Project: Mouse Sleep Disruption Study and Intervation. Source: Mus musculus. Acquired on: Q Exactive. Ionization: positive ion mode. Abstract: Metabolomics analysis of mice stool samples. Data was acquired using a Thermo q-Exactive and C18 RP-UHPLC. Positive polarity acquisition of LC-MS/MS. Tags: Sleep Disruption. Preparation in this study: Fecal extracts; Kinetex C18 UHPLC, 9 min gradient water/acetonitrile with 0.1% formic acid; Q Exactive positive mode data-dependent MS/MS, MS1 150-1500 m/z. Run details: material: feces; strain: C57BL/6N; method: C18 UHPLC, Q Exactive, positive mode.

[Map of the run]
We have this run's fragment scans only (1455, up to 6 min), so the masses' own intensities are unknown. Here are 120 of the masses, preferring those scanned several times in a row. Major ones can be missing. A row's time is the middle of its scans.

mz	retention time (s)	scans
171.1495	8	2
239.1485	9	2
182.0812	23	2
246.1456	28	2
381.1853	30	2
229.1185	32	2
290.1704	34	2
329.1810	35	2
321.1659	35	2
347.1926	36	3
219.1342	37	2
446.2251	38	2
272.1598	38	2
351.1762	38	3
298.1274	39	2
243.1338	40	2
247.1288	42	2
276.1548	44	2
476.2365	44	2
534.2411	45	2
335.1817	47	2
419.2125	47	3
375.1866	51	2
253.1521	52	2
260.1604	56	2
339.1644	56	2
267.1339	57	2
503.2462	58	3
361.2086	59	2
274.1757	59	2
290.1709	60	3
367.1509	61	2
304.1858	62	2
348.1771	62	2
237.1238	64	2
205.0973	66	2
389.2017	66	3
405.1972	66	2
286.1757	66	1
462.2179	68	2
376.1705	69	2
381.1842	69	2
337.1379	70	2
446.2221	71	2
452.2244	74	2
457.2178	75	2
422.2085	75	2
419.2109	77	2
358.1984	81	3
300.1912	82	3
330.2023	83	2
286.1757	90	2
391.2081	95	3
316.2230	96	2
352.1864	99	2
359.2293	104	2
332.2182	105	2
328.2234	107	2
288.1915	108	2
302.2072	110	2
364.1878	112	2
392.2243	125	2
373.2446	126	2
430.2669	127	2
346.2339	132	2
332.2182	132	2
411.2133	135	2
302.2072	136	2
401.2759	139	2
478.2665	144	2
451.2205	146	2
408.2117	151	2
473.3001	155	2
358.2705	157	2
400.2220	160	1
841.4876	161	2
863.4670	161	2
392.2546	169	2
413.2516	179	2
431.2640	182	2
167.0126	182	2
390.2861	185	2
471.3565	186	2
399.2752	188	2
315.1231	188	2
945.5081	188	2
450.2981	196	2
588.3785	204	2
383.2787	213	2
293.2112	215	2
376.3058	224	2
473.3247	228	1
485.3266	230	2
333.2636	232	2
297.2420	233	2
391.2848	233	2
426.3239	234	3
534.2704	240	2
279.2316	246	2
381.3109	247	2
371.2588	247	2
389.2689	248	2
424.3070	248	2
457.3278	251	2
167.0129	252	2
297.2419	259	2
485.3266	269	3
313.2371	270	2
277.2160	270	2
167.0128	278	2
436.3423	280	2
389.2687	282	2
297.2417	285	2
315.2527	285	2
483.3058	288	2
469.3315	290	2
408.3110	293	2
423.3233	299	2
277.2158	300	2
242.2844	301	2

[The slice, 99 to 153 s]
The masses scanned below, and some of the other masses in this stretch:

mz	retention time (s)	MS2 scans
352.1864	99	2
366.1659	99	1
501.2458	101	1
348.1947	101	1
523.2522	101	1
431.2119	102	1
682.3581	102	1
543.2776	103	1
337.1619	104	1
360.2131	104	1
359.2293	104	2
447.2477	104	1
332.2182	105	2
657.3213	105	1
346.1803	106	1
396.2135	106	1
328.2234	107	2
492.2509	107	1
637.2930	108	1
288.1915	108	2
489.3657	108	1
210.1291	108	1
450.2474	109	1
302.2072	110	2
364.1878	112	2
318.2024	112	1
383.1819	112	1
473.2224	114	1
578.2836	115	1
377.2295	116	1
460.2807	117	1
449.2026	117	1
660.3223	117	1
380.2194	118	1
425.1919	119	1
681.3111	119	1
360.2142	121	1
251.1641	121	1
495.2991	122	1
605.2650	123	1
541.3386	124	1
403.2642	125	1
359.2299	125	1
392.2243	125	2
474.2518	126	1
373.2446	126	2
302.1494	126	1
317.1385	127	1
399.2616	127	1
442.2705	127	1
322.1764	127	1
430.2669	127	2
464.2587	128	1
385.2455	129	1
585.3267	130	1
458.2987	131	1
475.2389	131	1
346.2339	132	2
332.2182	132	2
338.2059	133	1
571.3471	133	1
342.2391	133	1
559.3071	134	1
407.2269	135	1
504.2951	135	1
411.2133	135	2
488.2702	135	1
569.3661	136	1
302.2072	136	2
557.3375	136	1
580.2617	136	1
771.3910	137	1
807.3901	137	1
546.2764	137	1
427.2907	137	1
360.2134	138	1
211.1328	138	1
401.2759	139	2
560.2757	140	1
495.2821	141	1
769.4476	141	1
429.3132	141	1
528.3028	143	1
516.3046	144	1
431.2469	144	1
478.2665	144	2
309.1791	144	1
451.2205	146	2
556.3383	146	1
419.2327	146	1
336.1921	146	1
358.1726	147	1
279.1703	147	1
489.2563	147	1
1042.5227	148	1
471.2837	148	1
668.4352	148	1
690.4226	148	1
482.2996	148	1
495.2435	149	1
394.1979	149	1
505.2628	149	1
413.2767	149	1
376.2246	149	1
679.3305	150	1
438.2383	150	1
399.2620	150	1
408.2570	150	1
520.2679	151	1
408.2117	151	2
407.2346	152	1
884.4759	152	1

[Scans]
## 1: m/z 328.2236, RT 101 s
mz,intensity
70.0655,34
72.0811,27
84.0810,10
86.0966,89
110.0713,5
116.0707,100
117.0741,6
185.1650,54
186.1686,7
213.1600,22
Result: Likely formula C16H29N3O4 ([M+H]+, ion C16H30N3O4+). Confidence 0.98.
Annotated peaks: 70.0655 C4H8N+; 72.0811 C4H10N+; 84.0810 C5H10N+; 86.0966 C5H12N+; 110.0713 C5H8N3+; 116.0707 C5H10NO2+; 185.1650 C10H21N2O+; 213.1600 C11H21N2O2+
Structure candidates for C16H29N3O4 [M+H]+, most likely first: Ile-Val-Pro, CCC(C)C(N)C(=O)NC(C(=O)N1CCCC1C(=O)O)C(C)C: 0.10; Val-Ile-Pro, CCC(C)C(NC(=O)C(N)C(C)C)C(=O)N1CCCC1C(=O)O: 0.08; Leu-Val-Pro, CC(C)CC(N)C(=O)NC(C(=O)N1CCCC1C(=O)O)C(C)C: 0.06; Val-Leu-Pro, CC(C)CC(NC(=O)C(N)C(C)C)C(=O)N1CCCC1C(=O)O: 0.04; none of these: 0.72

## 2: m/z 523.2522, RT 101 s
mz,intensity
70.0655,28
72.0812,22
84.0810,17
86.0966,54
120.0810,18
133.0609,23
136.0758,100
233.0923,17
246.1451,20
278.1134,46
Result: Likely formula C23H34N6O8 ([M+H]+, ion C23H35N6O8+). Confidence 0.99.
Annotated peaks: 70.0655 C4H8N+; 72.0812 C4H10N+; 84.0810 C5H10N+; 86.0966 C5H12N+; 133.0609 C4H9N2O3+; 136.0758 C8H10NO+; 233.0923 C12H13N2O3+; 246.1451 C10H20N3O4+; 278.1134 C13H16N3O4+
Structure candidates for C23H34N6O8 [M+H]+, most likely first: CC(C)CC(NC(=O)C(CC(N)=O)NC(=O)C(N)Cc1ccc(O)cc1)C(=O)NC(CC(N)=O)C(=O)O (in silico): 0.12; CCC(C)C(NC(=O)C(CC(N)=O)NC(=O)C(N)Cc1ccc(O)cc1)C(=O)NC(CC(N)=O)C(=O)O (in silico): 0.04; none of these: 0.84

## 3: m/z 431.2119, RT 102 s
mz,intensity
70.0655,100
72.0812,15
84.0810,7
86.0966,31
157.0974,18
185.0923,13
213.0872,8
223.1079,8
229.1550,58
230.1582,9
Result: Likely formula C18H30N4O8 ([M+H]+, ion C18H31N4O8+). Confidence 0.99.
Annotated peaks: 70.0655 C4H8N+; 72.0812 C4H10N+; 84.0810 C5H10N+; 86.0966 C5H12N+; 157.0974 C7H13N2O2+; 185.0923 C8H13N2O3+; 213.0872 C9H13N2O4+; 223.1079 C11H15N2O3+; 229.1550 C11H21N2O3+

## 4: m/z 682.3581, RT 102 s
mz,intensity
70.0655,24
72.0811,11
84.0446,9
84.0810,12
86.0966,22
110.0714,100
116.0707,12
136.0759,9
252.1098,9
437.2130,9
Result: Low-mass fragments fit 136.0759 C8H10NO+, 116.0707 C5H10NO2+, 86.0966 C5H12N+, 84.0810 C5H10N+, 84.0446 C4H6NO+, 72.0811 C4H10N+, 70.0655 C4H8N+. Commonly read as 86.0966 (leucine or isoleucine immonium), 70.0655 (proline immonium), though other structures fit.

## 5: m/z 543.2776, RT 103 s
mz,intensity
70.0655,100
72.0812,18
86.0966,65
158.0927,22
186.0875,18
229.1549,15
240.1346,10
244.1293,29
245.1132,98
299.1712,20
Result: Likely formula C23H38N6O9 ([M+H]+, ion C23H39N6O9+). Confidence 0.96.
Annotated peaks: 70.0655 C4H8N+; 72.0812 C4H10N+; 86.0966 C5H12N+; 158.0927 C6H12N3O2+; 186.0875 C7H12N3O3+; 229.1549 C11H21N2O3+; 240.1346 C11H18N3O3+; 244.1293 C10H18N3O4+; 245.1132 C10H17N2O5+
Structure candidates for C23H38N6O9 [M+H]+, most likely first: CC(C)CC(NC(=O)C(C)NC(=O)C(N)CC(N)=O)C(=O)N1CCCC1C(=O)NC(CCC(=O)O)C(=O)O: 0.11; none of these: 0.89

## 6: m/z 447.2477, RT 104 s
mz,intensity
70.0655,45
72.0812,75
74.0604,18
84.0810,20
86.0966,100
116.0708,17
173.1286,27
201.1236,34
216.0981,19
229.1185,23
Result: Likely formula C19H34N4O8 ([M+H]+, ion C19H35N4O8+). Confidence 0.81.
Annotated peaks: 70.0655 C4H8N+; 72.0812 C4H10N+; 74.0604 C3H8NO+; 84.0810 C5H10N+; 86.0966 C5H12N+; 116.0708 C5H10NO2+; 173.1286 C8H17N2O2+; 201.1236 C9H17N2O3+; 216.0981 C8H14N3O4+; 229.1185 C10H17N2O4+

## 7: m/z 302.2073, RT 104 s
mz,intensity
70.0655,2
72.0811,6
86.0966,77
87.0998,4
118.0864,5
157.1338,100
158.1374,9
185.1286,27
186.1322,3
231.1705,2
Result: Tentatively Ala-Ile-Val, CCC(C)C(NC(=O)C(C)N)C(=O)NC(C(=O)O)C(C)C or a related isomer (C14H27N3O4, [M+H]+). Confidence 0.58.
Annotated peaks: 72.0811 C4H10N+; 86.0966 C5H12N+; 118.0864 C5H12NO2+; 157.1338 C8H17N2O+; 185.1286 C9H17N2O2+

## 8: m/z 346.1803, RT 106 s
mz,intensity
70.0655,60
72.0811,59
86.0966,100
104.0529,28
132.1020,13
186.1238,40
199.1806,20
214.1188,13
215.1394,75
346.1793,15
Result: Likely formula C15H27N3O4S ([M+H]+, ion C15H28N3O4S+). Confidence 0.98.
Annotated peaks: 70.0655 C4H8N+; 72.0811 C4H10N+; 86.0966 C5H12N+; 104.0529 C4H10NS+; 132.1020 C6H14NO2+; 186.1238 C8H16N3O2+; 199.1806 C11H23N2O+; 214.1188 C9H16N3O3+; 215.1394 C10H19N2O3+; 346.1793 precursor
Structure candidates for C15H27N3O4S [M+H]+, most likely first: Met-Pro-Val, CSCCC(N)C(=O)N1CCCC1C(=O)NC(C(=O)O)C(C)C: 0.32; none of these: 0.68

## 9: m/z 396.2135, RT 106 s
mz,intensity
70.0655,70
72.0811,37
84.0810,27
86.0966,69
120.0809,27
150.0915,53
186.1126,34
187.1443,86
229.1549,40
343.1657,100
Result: Likely formula C19H29N3O6 ([M+H]+, ion C19H30N3O6+). Confidence 0.97.
Annotated peaks: 70.0655 C4H8N+; 72.0811 C4H10N+; 84.0810 C5H10N+; 86.0966 C5H12N+; 150.0915 C9H12NO+; 186.1126 C9H16NO3+; 187.1443 C9H19N2O2+; 229.1549 C11H21N2O3+; 343.1657 C19H23N2O4+

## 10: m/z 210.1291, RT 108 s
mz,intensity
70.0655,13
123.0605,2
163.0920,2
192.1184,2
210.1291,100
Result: Likely formula C12H16FNO ([M+H]+, ion C12H17FNO+). Confidence 0.92.
Annotated peaks: 70.0655 C4H8N+; 123.0605 C8H8F+; 163.0920 C11H12F+; 192.1184 C12H15FN+; 210.1291 precursor
Structure candidates for C12H16FNO [M+H]+, most likely first: [(3S,4R)-4-(4-fluorophenyl)piperidin-3-yl]methanol, OCC1CNCCC1c1ccc(F)cc1: 0.18; none of these: 0.82

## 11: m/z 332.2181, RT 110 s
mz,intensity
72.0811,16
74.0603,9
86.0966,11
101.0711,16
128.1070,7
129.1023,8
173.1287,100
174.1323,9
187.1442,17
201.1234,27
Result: Likely formula C15H29N3O5 ([M+H]+, ion C15H30N3O5+). Confidence 0.99.
Annotated peaks: 72.0811 C4H10N+; 74.0603 C3H8NO+; 86.0966 C5H12N+; 101.0711 C4H9N2O+; 128.1070 C7H14NO+; 129.1023 C6H13N2O+; 173.1287 C8H17N2O2+; 187.1442 C9H19N2O2+; 201.1234 C9H17N2O3+
Structure candidates for C15H29N3O5 [M+H]+, most likely first: Thr-Val-Ile, CCC(C)C(NC(=O)C(NC(=O)C(N)C(C)O)C(C)C)C(=O)O: 0.19; Thr-Val-Leu, CC(C)CC(NC(=O)C(NC(=O)C(N)C(C)O)C(C)C)C(=O)O: 0.17; none of these: 0.64

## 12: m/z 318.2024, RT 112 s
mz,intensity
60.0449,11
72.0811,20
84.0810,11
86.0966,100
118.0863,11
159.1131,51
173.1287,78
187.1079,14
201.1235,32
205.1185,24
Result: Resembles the [M+H]+ spectrum of Ser-Ile (CCC(C)C(NC(=O)C(N)CO)C(=O)O, m/z 219.1339); the precursor differs by +C5H9NO. That gives C14H27N3O5 ([M+H]+). The formula is firmer than the structure.
Annotated peaks: 60.0449 C2H6NO+; 72.0811 C4H10N+; 84.0810 C5H10N+; 86.0966 C5H12N+; 118.0863 C5H12NO2+; 159.1131 C7H15N2O2+; 173.1287 C8H17N2O2+; 187.1079 C8H15N2O3+; 201.1235 C9H17N2O3+

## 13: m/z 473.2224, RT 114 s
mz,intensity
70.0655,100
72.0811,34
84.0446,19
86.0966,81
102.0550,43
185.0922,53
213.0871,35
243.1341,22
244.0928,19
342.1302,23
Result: Likely formula C20H32N4O9 ([M+H]+, ion C20H33N4O9+). Confidence 0.96.
Annotated peaks: 70.0655 C4H8N+; 72.0811 C4H10N+; 84.0446 C4H6NO+; 86.0966 C5H12N+; 102.0550 C4H8NO2+; 185.0922 C8H13N2O3+; 213.0871 C9H13N2O4+; 243.1341 C11H19N2O4+; 244.0928 C9H14N3O5+; 342.1302 C14H20N3O7+

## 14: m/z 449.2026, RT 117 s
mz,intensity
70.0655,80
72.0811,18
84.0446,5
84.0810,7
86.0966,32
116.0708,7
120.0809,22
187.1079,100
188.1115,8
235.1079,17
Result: Likely formula C21H28N4O7 ([M+H]+, ion C21H29N4O7+). Confidence 0.95.
Annotated peaks: 70.0655 C4H8N+; 72.0811 C4H10N+; 84.0446 C4H6NO+; 84.0810 C5H10N+; 86.0966 C5H12N+; 116.0708 C5H10NO2+; 187.1079 C8H15N2O3+; 235.1079 C12H15N2O3+
Structure candidates for C21H28N4O7 [M+H]+, most likely first: CC(NC(=O)C1CCCN1C(=O)C(Cc1ccccc1)NC(=O)C(N)CC(=O)O)C(=O)O (in silico): 0.23; none of these: 0.77

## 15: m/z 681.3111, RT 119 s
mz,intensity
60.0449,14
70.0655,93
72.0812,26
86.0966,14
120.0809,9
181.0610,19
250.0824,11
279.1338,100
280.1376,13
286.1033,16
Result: Likely formula C30H44N6O12 ([M+H]+, ion C30H45N6O12+). Confidence 0.97. Likely class: Polypeptides.
Annotated peaks: 60.0449 C2H6NO+; 70.0655 C4H8N+; 72.0812 C4H10N+; 86.0966 C5H12N+; 181.0610 C8H9N2O3+; 250.0824 C11H12N3O4+; 279.1338 C14H19N2O4+; 286.1033 C11H16N3O6+
Structure candidates for C30H44N6O12 [M+H]+, most likely first: CC(C)C(NC(=O)C(CO)NC(=O)C(CO)NC(=O)C(N)CCC(=O)O)C(=O)N1CCCC1C(=O)NC(Cc1ccc(O)cc1)C(=O)O (in silico): 0.19; none of these: 0.81

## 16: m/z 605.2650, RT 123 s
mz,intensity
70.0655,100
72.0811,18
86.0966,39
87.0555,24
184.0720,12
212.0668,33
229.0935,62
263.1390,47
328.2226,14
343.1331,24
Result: Likely formula C26H36N8O9 ([M+H]+, ion C26H37N8O9+). Confidence 0.92.
Annotated peaks: 70.0655 C4H8N+; 72.0811 C4H10N+; 86.0966 C5H12N+; 87.0555 C3H7N2O+; 184.0720 C7H10N3O3+; 212.0668 C8H10N3O4+; 263.1390 C14H19N2O3+; 328.2226 C16H30N3O4+
Structure candidates for C26H36N8O9 [M+H]+, most likely first: NC(=O)CC(N)C(=O)NC(CC(N)=O)C(=O)NC(CC(N)=O)C(=O)N1CCCC1C(=O)NC(Cc1ccccc1)C(=O)O (in silico): 0.22; none of these: 0.78

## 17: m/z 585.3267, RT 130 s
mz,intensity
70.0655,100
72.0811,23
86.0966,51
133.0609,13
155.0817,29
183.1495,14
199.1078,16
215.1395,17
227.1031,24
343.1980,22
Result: Likely formula C26H44N6O9 ([M+H]+, ion C26H45N6O9+). Confidence 1.00.
Annotated peaks: 70.0655 C4H8N+; 72.0811 C4H10N+; 86.0966 C5H12N+; 133.0609 C4H9N2O3+; 155.0817 C7H11N2O2+; 183.1495 C10H19N2O+; 199.1078 C9H15N2O3+; 215.1395 C10H19N2O3+

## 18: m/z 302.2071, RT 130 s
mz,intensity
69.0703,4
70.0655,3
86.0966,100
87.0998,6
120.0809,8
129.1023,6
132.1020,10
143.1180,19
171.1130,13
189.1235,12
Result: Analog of Leucylvaline (CC(C)CC(N)C(=O)NC(C(=O)O)C(C)C); mass difference +71.0371, +C3H5NO. Ion C14H28N3O4+, neutral C14H27N3O4. The scaffold is a hypothesis.
Annotated peaks: 69.0703 C5H9+; 70.0655 C4H8N+; 86.0966 C5H12N+; 132.1020 C6H14NO2+; 143.1180 C7H15N2O+; 189.1235 C8H17N2O3+

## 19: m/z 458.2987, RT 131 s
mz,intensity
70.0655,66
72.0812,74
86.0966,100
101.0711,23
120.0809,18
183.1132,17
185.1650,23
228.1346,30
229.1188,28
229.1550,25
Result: Likely formula C21H39N5O6 ([M+H]+, ion C21H40N5O6+). Confidence 0.96.
Annotated peaks: 70.0655 C4H8N+; 72.0812 C4H10N+; 86.0966 C5H12N+; 101.0711 C4H9N2O+; 183.1132 C9H15N2O2+; 185.1650 C10H21N2O+; 228.1346 C10H18N3O3+; 229.1188 C10H17N2O4+; 229.1550 C11H21N2O3+

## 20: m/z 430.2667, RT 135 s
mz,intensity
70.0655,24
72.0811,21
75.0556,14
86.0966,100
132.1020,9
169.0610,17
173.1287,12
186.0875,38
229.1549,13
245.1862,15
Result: Likely formula C19H35N5O6 ([M+H]+, ion C19H36N5O6+). Confidence 0.93.
Annotated peaks: 70.0655 C4H8N+; 72.0811 C4H10N+; 75.0556 C2H7N2O+; 86.0966 C5H12N+; 132.1020 C6H14NO2+; 169.0610 C7H9N2O3+; 173.1287 C8H17N2O2+; 186.0875 C7H12N3O3+; 229.1549 C11H21N2O3+; 245.1862 C12H25N2O3+

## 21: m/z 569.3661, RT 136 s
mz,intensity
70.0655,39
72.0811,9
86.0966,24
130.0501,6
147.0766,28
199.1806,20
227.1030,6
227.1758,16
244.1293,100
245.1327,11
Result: Likely formula C27H48N6O7 ([M+H]+, ion C27H49N6O7+). Confidence 0.95.
Annotated peaks: 70.0655 C4H8N+; 72.0811 C4H10N+; 86.0966 C5H12N+; 130.0501 C5H8NO3+; 147.0766 C5H11N2O3+; 199.1806 C11H23N2O+; 227.1758 C12H23N2O2+; 244.1293 C10H18N3O4+

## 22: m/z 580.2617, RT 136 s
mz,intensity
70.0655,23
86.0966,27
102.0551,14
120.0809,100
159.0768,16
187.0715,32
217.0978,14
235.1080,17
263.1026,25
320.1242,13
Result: Likely formula C26H37N5O10 ([M+H]+, ion C26H38N5O10+). Confidence 0.97.
Annotated peaks: 70.0655 C4H8N+; 86.0966 C5H12N+; 102.0551 C4H8NO2+; 159.0768 C6H11N2O3+; 187.0715 C7H11N2O4+; 217.0978 C12H13N2O2+; 235.1080 C12H15N2O3+; 263.1026 C13H15N2O4+; 320.1242 C15H18N3O5+

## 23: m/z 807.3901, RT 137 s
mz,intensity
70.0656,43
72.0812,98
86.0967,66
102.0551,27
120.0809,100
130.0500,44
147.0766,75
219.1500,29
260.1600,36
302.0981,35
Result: Likely formula C36H54N8O13 ([M+H]+, ion C36H55N8O13+). Confidence 0.94.
Annotated peaks: 70.0656 C4H8N+; 72.0812 C4H10N+; 86.0967 C5H12N+; 102.0551 C4H8NO2+; 130.0500 C5H8NO3+; 147.0766 C5H11N2O3+; 219.1500 C13H19N2O+; 260.1600 C11H22N3O4+

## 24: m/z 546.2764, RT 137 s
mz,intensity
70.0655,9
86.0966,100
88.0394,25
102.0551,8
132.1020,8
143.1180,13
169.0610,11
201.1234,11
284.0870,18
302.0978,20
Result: Likely formula C23H39N5O10 ([M+H]+, ion C23H40N5O10+). Confidence 0.99.
Annotated peaks: 70.0655 C4H8N+; 86.0966 C5H12N+; 88.0394 C3H6NO2+; 102.0551 C4H8NO2+; 132.1020 C6H14NO2+; 143.1180 C7H15N2O+; 169.0610 C7H9N2O3+; 201.1234 C9H17N2O3+; 284.0870 C11H14N3O6+; 302.0978 C11H16N3O7+

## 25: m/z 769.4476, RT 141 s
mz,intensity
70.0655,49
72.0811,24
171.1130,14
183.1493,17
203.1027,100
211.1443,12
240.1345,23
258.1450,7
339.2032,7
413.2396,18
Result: Likely formula C35H60N8O11 ([M+H]+, ion C35H61N8O11+). Confidence 0.92.
Annotated peaks: 70.0655 C4H8N+; 72.0811 C4H10N+; 171.1130 C8H15N2O2+; 183.1493 C10H19N2O+; 203.1027 C8H15N2O4+; 211.1443 C11H19N2O2+; 240.1345 C11H18N3O3+

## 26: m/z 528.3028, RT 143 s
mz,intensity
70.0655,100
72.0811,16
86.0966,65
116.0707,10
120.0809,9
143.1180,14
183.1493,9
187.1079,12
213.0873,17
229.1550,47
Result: Best ion formula, uncertain: C24H42N5O8+. Confidence 0.57.
Annotated peaks: 70.0655 C4H8N+; 72.0811 C4H10N+; 86.0966 C5H12N+; 116.0707 C5H10NO2+; 143.1180 C7H15N2O+; 183.1493 C10H19N2O+; 187.1079 C8H15N2O3+; 213.0873 C9H13N2O4+; 229.1550 C11H21N2O3+

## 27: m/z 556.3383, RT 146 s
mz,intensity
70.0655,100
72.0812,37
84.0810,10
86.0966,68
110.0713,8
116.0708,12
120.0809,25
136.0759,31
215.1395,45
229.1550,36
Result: Best ion formula, uncertain: C26H46N5O8+. Confidence 0.74.
Annotated peaks: 70.0655 C4H8N+; 72.0812 C4H10N+; 84.0810 C5H10N+; 86.0966 C5H12N+; 110.0713 C5H8N3+; 116.0708 C5H10NO2+; 136.0759 C8H10NO+; 215.1395 C10H19N2O3+; 229.1550 C11H21N2O3+

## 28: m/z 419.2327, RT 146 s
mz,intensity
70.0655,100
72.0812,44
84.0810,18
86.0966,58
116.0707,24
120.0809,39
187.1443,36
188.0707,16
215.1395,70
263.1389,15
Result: Low-mass fragments fit 116.0707 C5H10NO2+, 86.0966 C5H12N+, 84.0810 C5H10N+, 72.0812 C4H10N+, 70.0655 C4H8N+. Commonly read as 86.0966 (leucine or isoleucine immonium), 84.0810 (lysine or pipecolate immonium), 70.0655 (proline immonium), though other structures fit. Candidate ion formulas, none certain: C26H31N2O3+ 0.41.

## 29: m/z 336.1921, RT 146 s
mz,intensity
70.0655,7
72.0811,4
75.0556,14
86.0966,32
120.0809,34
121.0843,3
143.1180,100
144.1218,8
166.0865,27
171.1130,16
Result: Likely formula C17H25N3O4 ([M+H]+, ion C17H26N3O4+). Confidence 0.98.
Annotated peaks: 70.0655 C4H8N+; 72.0811 C4H10N+; 75.0556 C2H7N2O+; 86.0966 C5H12N+; 143.1180 C7H15N2O+; 166.0865 C9H12NO2+; 171.1130 C8H15N2O2+
Structure candidates for C17H25N3O4 [M+H]+, most likely first: Gly-Ile-Phe, CCC(C)C(NC(=O)CN)C(=O)NC(Cc1ccccc1)C(=O)O: 0.22; Gly-Leu-Phe, CC(C)CC(NC(=O)CN)C(=O)NC(Cc1ccccc1)C(=O)O: 0.19; none of these: 0.59

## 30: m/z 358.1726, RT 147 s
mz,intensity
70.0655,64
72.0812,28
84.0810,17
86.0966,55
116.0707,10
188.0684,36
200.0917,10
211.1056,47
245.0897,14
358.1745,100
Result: Best ion formula, uncertain: C17H25N3NaO4+. Confidence 0.64.
Annotated peaks: 70.0655 C4H8N+; 72.0812 C4H10N+; 84.0810 C5H10N+; 86.0966 C5H12N+; 116.0707 C5H10NO2+; 188.0684 C9H11NNaO2+; 200.0917 C9H14NO4+; 211.1056 C8H16N2NaO3+; 245.0897 C11H14N2NaO3+; 358.1745 precursor

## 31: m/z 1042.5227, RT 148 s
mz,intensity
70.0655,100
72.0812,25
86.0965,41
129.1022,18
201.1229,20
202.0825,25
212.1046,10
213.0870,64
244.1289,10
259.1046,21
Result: Low-mass fragments fit 86.0965 C5H12N+, 72.0812 C4H10N+, 70.0655 C4H8N+. Commonly read as 86.0965 (leucine or isoleucine immonium), 70.0655 (proline immonium), though other structures fit.

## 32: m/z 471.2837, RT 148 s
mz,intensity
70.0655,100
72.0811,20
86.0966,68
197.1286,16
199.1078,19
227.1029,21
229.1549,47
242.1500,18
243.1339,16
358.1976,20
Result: Likely formula C22H38N4O7 ([M+H]+, ion C22H39N4O7+). Confidence 0.99.
Annotated peaks: 70.0655 C4H8N+; 72.0811 C4H10N+; 86.0966 C5H12N+; 197.1286 C10H17N2O2+; 199.1078 C9H15N2O3+; 227.1029 C10H15N2O4+; 229.1549 C11H21N2O3+; 242.1500 C11H20N3O3+; 243.1339 C11H19N2O4+; 358.1976 C16H28N3O6+

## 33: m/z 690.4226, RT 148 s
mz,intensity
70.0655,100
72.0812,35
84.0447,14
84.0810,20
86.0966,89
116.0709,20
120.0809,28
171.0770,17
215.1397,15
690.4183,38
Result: Low-mass fragments fit 116.0709 C5H10NO2+, 86.0966 C5H12N+, 84.0810 C5H10N+, 84.0447 C4H6NO+, 72.0812 C4H10N+, 70.0655 C4H8N+. Commonly read as 86.0966 (leucine or isoleucine immonium), 84.0810 (lysine or pipecolate immonium), 70.0655 (proline immonium), though other structures fit.

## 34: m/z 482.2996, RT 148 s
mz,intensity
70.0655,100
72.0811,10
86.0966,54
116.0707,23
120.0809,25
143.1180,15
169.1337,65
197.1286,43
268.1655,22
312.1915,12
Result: Likely formula C23H39N5O6 ([M+H]+, ion C23H40N5O6+). Confidence 0.85.
Annotated peaks: 70.0655 C4H8N+; 72.0811 C4H10N+; 86.0966 C5H12N+; 116.0707 C5H10NO2+; 143.1180 C7H15N2O+; 169.1337 C9H17N2O+; 197.1286 C10H17N2O2+; 268.1655 C13H22N3O3+; 312.1915 C15H26N3O4+
Structure candidates for C23H39N5O6 [M+H]+, most likely first: CC(NC(=O)C(NC(=O)C1CCCN1C(=O)C1CCCN1C(=O)C(N)C(C)C)C(C)C)C(=O)O (in silico): 0.17; none of these: 0.83

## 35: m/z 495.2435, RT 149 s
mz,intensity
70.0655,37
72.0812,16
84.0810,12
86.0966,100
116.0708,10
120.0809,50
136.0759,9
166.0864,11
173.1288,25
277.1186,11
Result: Best ion formula, uncertain: C23H35N4O8+. Confidence 0.56.
Annotated peaks: 70.0655 C4H8N+; 72.0812 C4H10N+; 84.0810 C5H10N+; 86.0966 C5H12N+; 116.0708 C5H10NO2+; 136.0759 C8H10NO+; 166.0864 C9H12NO2+; 173.1288 C8H17N2O2+; 277.1186 C14H17N2O4+

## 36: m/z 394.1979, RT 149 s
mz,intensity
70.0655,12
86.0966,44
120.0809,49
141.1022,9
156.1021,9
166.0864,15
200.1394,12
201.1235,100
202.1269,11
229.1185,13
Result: Tentatively Asp-Ile-Phe, CCC(C)C(NC(=O)C(N)CC(=O)O)C(=O)NC(Cc1ccccc1)C(=O)O or a related isomer (C19H27N3O6, [M+H]+). Confidence 0.50.
Annotated peaks: 70.0655 C4H8N+; 86.0966 C5H12N+; 141.1022 C7H13N2O+; 156.1021 C8H14NO2+; 166.0864 C9H12NO2+; 200.1394 C9H18N3O2+; 201.1235 C9H17N2O3+; 229.1185 C10H17N2O4+

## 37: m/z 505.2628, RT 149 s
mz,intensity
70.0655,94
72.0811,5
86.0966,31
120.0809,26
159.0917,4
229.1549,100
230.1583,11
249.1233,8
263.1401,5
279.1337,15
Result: Likely formula C25H36N4O7 ([M+H]+, ion C25H37N4O7+). Confidence 0.94.
Annotated peaks: 70.0655 C4H8N+; 72.0811 C4H10N+; 86.0966 C5H12N+; 159.0917 C10H11N2+; 229.1549 C11H21N2O3+; 249.1233 C13H17N2O3+; 263.1401 C14H19N2O3+; 279.1337 C14H19N2O4+

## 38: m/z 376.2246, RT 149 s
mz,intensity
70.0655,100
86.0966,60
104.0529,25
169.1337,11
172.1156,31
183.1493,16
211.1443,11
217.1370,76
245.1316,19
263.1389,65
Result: Likely formula C20H29N3O4 ([M+H]+, ion C20H30N3O4+). Confidence 0.76.
Annotated peaks: 70.0655 C4H8N+; 86.0966 C5H12N+; 169.1337 C9H17N2O+; 183.1493 C10H19N2O+; 211.1443 C11H19N2O2+; 245.1316 C19H17+; 263.1389 C14H19N2O3+

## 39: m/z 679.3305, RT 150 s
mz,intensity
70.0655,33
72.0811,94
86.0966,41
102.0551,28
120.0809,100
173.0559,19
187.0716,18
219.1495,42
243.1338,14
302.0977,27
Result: Likely formula C31H46N6O11 ([M+H]+, ion C31H47N6O11+). Confidence 0.91. Likely class: Polypeptides.
Annotated peaks: 70.0655 C4H8N+; 72.0811 C4H10N+; 86.0966 C5H12N+; 102.0551 C4H8NO2+; 173.0559 C6H9N2O4+; 187.0716 C7H11N2O4+; 219.1495 C13H19N2O+; 243.1338 C11H19N2O4+

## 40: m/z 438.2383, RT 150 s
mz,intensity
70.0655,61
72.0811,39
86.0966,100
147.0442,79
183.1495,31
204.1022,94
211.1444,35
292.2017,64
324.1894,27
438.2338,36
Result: Tentatively Dicoumaroyl Spermidine, O=C(C=Cc1ccc(O)cc1)NCCCCNCCCNC(=O)C=Cc1ccc(O)cc1 (C25H31N3O4, [M+H]+). Confidence 0.64.
Annotated peaks: 70.0655 C4H8N+; 72.0811 C4H10N+; 86.0966 C5H12N+; 147.0442 C9H7O2+; 183.1495 C10H19N2O+; 204.1022 C12H14NO2+; 211.1444 C11H19N2O2+; 292.2017 C16H26N3O2+
Structure candidates for C25H31N3O4 [M+H]+, most likely first: Dicoumaroyl Spermidine, O=C(C=Cc1ccc(O)cc1)NCCCCNCCCNC(=O)C=Cc1ccc(O)cc1: 0.64; O=C1CC(c2ccc(O)cc2)NCCCN(C(=O)C=Cc2ccc(O)cc2)CCCCN1: 0.05; NCCCNCCCCN(C(=O)C=Cc1ccc(O)cc1)C(=O)C=Cc1ccc(O)cc1: 0.03; none of these: 0.28

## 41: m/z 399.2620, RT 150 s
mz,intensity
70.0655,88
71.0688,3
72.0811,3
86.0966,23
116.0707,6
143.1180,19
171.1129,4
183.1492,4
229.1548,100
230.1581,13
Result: Tentatively CCC(C)C(NC(=O)C1CCCN1C(=O)C(NC(=O)C(C)N)C(C)C)C(=O)O or a related isomer (C19H34N4O5, [M+H]+). Confidence 0.52.
Annotated peaks: 70.0655 C4H8N+; 86.0966 C5H12N+; 116.0707 C5H10NO2+; 143.1180 C7H15N2O+; 171.1129 C8H15N2O2+; 183.1492 C10H19N2O+; 229.1548 C11H21N2O3+
Structure candidates for C19H34N4O5 [M+H]+, most likely first: CCC(C)C(NC(=O)C1CCCN1C(=O)C(NC(=O)C(C)N)C(C)C)C(=O)O: 0.36; CC(C)CC(NC(=O)C1CCCN1C(=O)C(NC(=O)C(C)N)C(C)C)C(=O)O (in silico): 0.03; none of these: 0.61

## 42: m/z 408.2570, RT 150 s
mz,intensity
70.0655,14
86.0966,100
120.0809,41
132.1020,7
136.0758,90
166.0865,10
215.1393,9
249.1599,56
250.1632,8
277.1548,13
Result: Low-mass fragments fit 86.0966 C5H12N+, 70.0655 C4H8N+. Commonly read as 86.0966 (leucine or isoleucine immonium), though other structures fit.

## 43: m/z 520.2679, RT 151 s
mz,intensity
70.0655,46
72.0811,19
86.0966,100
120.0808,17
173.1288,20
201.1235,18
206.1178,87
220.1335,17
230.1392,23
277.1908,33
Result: Low-mass fragments fit 86.0966 C5H12N+, 72.0811 C4H10N+, 70.0655 C4H8N+. Commonly read as 86.0966 (leucine or isoleucine immonium), 70.0655 (proline immonium), though other structures fit.

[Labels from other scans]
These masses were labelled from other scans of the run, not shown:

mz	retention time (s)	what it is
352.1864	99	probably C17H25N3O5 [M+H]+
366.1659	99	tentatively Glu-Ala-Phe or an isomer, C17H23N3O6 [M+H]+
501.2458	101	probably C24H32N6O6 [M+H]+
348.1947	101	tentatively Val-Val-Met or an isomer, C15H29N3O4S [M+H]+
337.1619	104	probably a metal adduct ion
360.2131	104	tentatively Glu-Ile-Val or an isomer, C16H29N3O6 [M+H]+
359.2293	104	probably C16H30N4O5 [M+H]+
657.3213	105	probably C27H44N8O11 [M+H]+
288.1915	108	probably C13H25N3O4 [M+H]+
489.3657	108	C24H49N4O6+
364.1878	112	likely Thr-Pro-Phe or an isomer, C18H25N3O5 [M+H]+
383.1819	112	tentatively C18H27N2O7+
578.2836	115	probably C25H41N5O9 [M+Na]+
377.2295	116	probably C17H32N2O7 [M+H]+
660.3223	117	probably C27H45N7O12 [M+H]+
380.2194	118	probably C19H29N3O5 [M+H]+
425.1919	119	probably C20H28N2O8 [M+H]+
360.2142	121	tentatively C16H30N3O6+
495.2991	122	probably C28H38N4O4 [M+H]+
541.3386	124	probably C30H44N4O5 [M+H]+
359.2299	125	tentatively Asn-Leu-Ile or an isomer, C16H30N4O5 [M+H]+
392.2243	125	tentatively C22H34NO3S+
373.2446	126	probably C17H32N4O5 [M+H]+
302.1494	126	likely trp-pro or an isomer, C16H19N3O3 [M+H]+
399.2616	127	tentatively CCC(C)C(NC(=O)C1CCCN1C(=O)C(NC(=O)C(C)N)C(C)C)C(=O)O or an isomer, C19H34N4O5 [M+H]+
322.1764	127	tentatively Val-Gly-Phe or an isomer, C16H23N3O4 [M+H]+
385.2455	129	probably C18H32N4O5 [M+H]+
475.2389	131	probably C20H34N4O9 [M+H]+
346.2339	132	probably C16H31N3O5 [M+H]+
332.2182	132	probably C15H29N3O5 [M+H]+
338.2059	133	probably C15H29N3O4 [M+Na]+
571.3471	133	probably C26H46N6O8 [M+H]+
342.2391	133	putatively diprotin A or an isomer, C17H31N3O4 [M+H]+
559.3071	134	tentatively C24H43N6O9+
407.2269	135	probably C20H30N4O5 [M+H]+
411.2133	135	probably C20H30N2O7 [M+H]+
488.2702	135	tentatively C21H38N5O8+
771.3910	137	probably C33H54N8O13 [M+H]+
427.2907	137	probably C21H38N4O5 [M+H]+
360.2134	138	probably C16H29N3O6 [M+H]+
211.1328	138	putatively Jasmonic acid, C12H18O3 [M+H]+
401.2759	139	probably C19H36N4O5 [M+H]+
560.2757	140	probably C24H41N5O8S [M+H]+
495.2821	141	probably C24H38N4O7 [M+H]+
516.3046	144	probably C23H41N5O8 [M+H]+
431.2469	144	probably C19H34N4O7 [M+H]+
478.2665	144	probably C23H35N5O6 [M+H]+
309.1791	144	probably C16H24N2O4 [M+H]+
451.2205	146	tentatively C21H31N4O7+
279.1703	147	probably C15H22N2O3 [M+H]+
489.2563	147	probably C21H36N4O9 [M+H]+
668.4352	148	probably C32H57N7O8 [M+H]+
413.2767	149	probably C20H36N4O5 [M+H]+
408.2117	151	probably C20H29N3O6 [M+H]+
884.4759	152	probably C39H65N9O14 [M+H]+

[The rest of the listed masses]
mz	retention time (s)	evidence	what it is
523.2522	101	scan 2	probably C23H34N6O8 [M+H]+
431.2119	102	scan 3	probably C18H30N4O8 [M+H]+
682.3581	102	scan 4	not assigned
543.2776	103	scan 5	probably C23H38N6O9 [M+H]+
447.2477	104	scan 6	probably C19H34N4O8 [M+H]+
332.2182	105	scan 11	probably C15H29N3O5 [M+H]+
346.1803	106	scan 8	probably C15H27N3O4S [M+H]+
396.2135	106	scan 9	probably C19H29N3O6 [M+H]+
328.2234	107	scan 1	probably C16H29N3O4 [M+H]+
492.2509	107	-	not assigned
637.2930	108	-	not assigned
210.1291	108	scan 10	probably C12H16FNO [M+H]+
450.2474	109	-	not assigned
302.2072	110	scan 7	tentatively Ala-Ile-Val or an isomer, C14H27N3O4 [M+H]+
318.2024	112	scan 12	probably C14H27N3O5 [M+H]+
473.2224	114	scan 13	probably C20H32N4O9 [M+H]+
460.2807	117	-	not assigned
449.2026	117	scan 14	probably C21H28N4O7 [M+H]+
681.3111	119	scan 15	probably C30H44N6O12 [M+H]+
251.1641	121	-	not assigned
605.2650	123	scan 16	probably C26H36N8O9 [M+H]+
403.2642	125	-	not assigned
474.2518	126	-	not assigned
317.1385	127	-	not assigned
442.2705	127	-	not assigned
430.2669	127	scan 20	probably C19H35N5O6 [M+H]+
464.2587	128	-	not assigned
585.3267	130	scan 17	probably C26H44N6O9 [M+H]+
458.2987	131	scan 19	probably C21H39N5O6 [M+H]+
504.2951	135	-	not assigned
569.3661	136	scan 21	probably C27H48N6O7 [M+H]+
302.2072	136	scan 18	C14H28N3O4+
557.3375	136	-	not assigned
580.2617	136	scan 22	probably C26H37N5O10 [M+H]+
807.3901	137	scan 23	probably C36H54N8O13 [M+H]+
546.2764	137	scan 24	probably C23H39N5O10 [M+H]+
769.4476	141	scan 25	probably C35H60N8O11 [M+H]+
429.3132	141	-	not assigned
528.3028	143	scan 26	tentatively C24H42N5O8+
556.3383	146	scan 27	tentatively C26H46N5O8+
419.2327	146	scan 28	not assigned
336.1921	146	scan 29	probably C17H25N3O4 [M+H]+
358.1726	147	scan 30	tentatively C17H25N3NaO4+
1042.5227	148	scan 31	not assigned
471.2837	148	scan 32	probably C22H38N4O7 [M+H]+
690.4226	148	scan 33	not assigned
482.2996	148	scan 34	probably C23H39N5O6 [M+H]+
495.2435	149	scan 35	tentatively C23H35N4O8+
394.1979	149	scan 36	tentatively Asp-Ile-Phe or an isomer, C19H27N3O6 [M+H]+
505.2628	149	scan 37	probably C25H36N4O7 [M+H]+
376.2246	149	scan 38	probably C20H29N3O4 [M+H]+
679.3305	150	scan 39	probably C31H46N6O11 [M+H]+
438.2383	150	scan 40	tentatively Dicoumaroyl Spermidine, C25H31N3O4 [M+H]+
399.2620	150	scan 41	tentatively CCC(C)C(NC(=O)C1CCCN1C(=O)C(NC(=O)C(C)N)C(C)C)C(=O)O or an isomer, C19H34N4O5 [M+H]+
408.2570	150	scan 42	not assigned
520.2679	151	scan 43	not assigned
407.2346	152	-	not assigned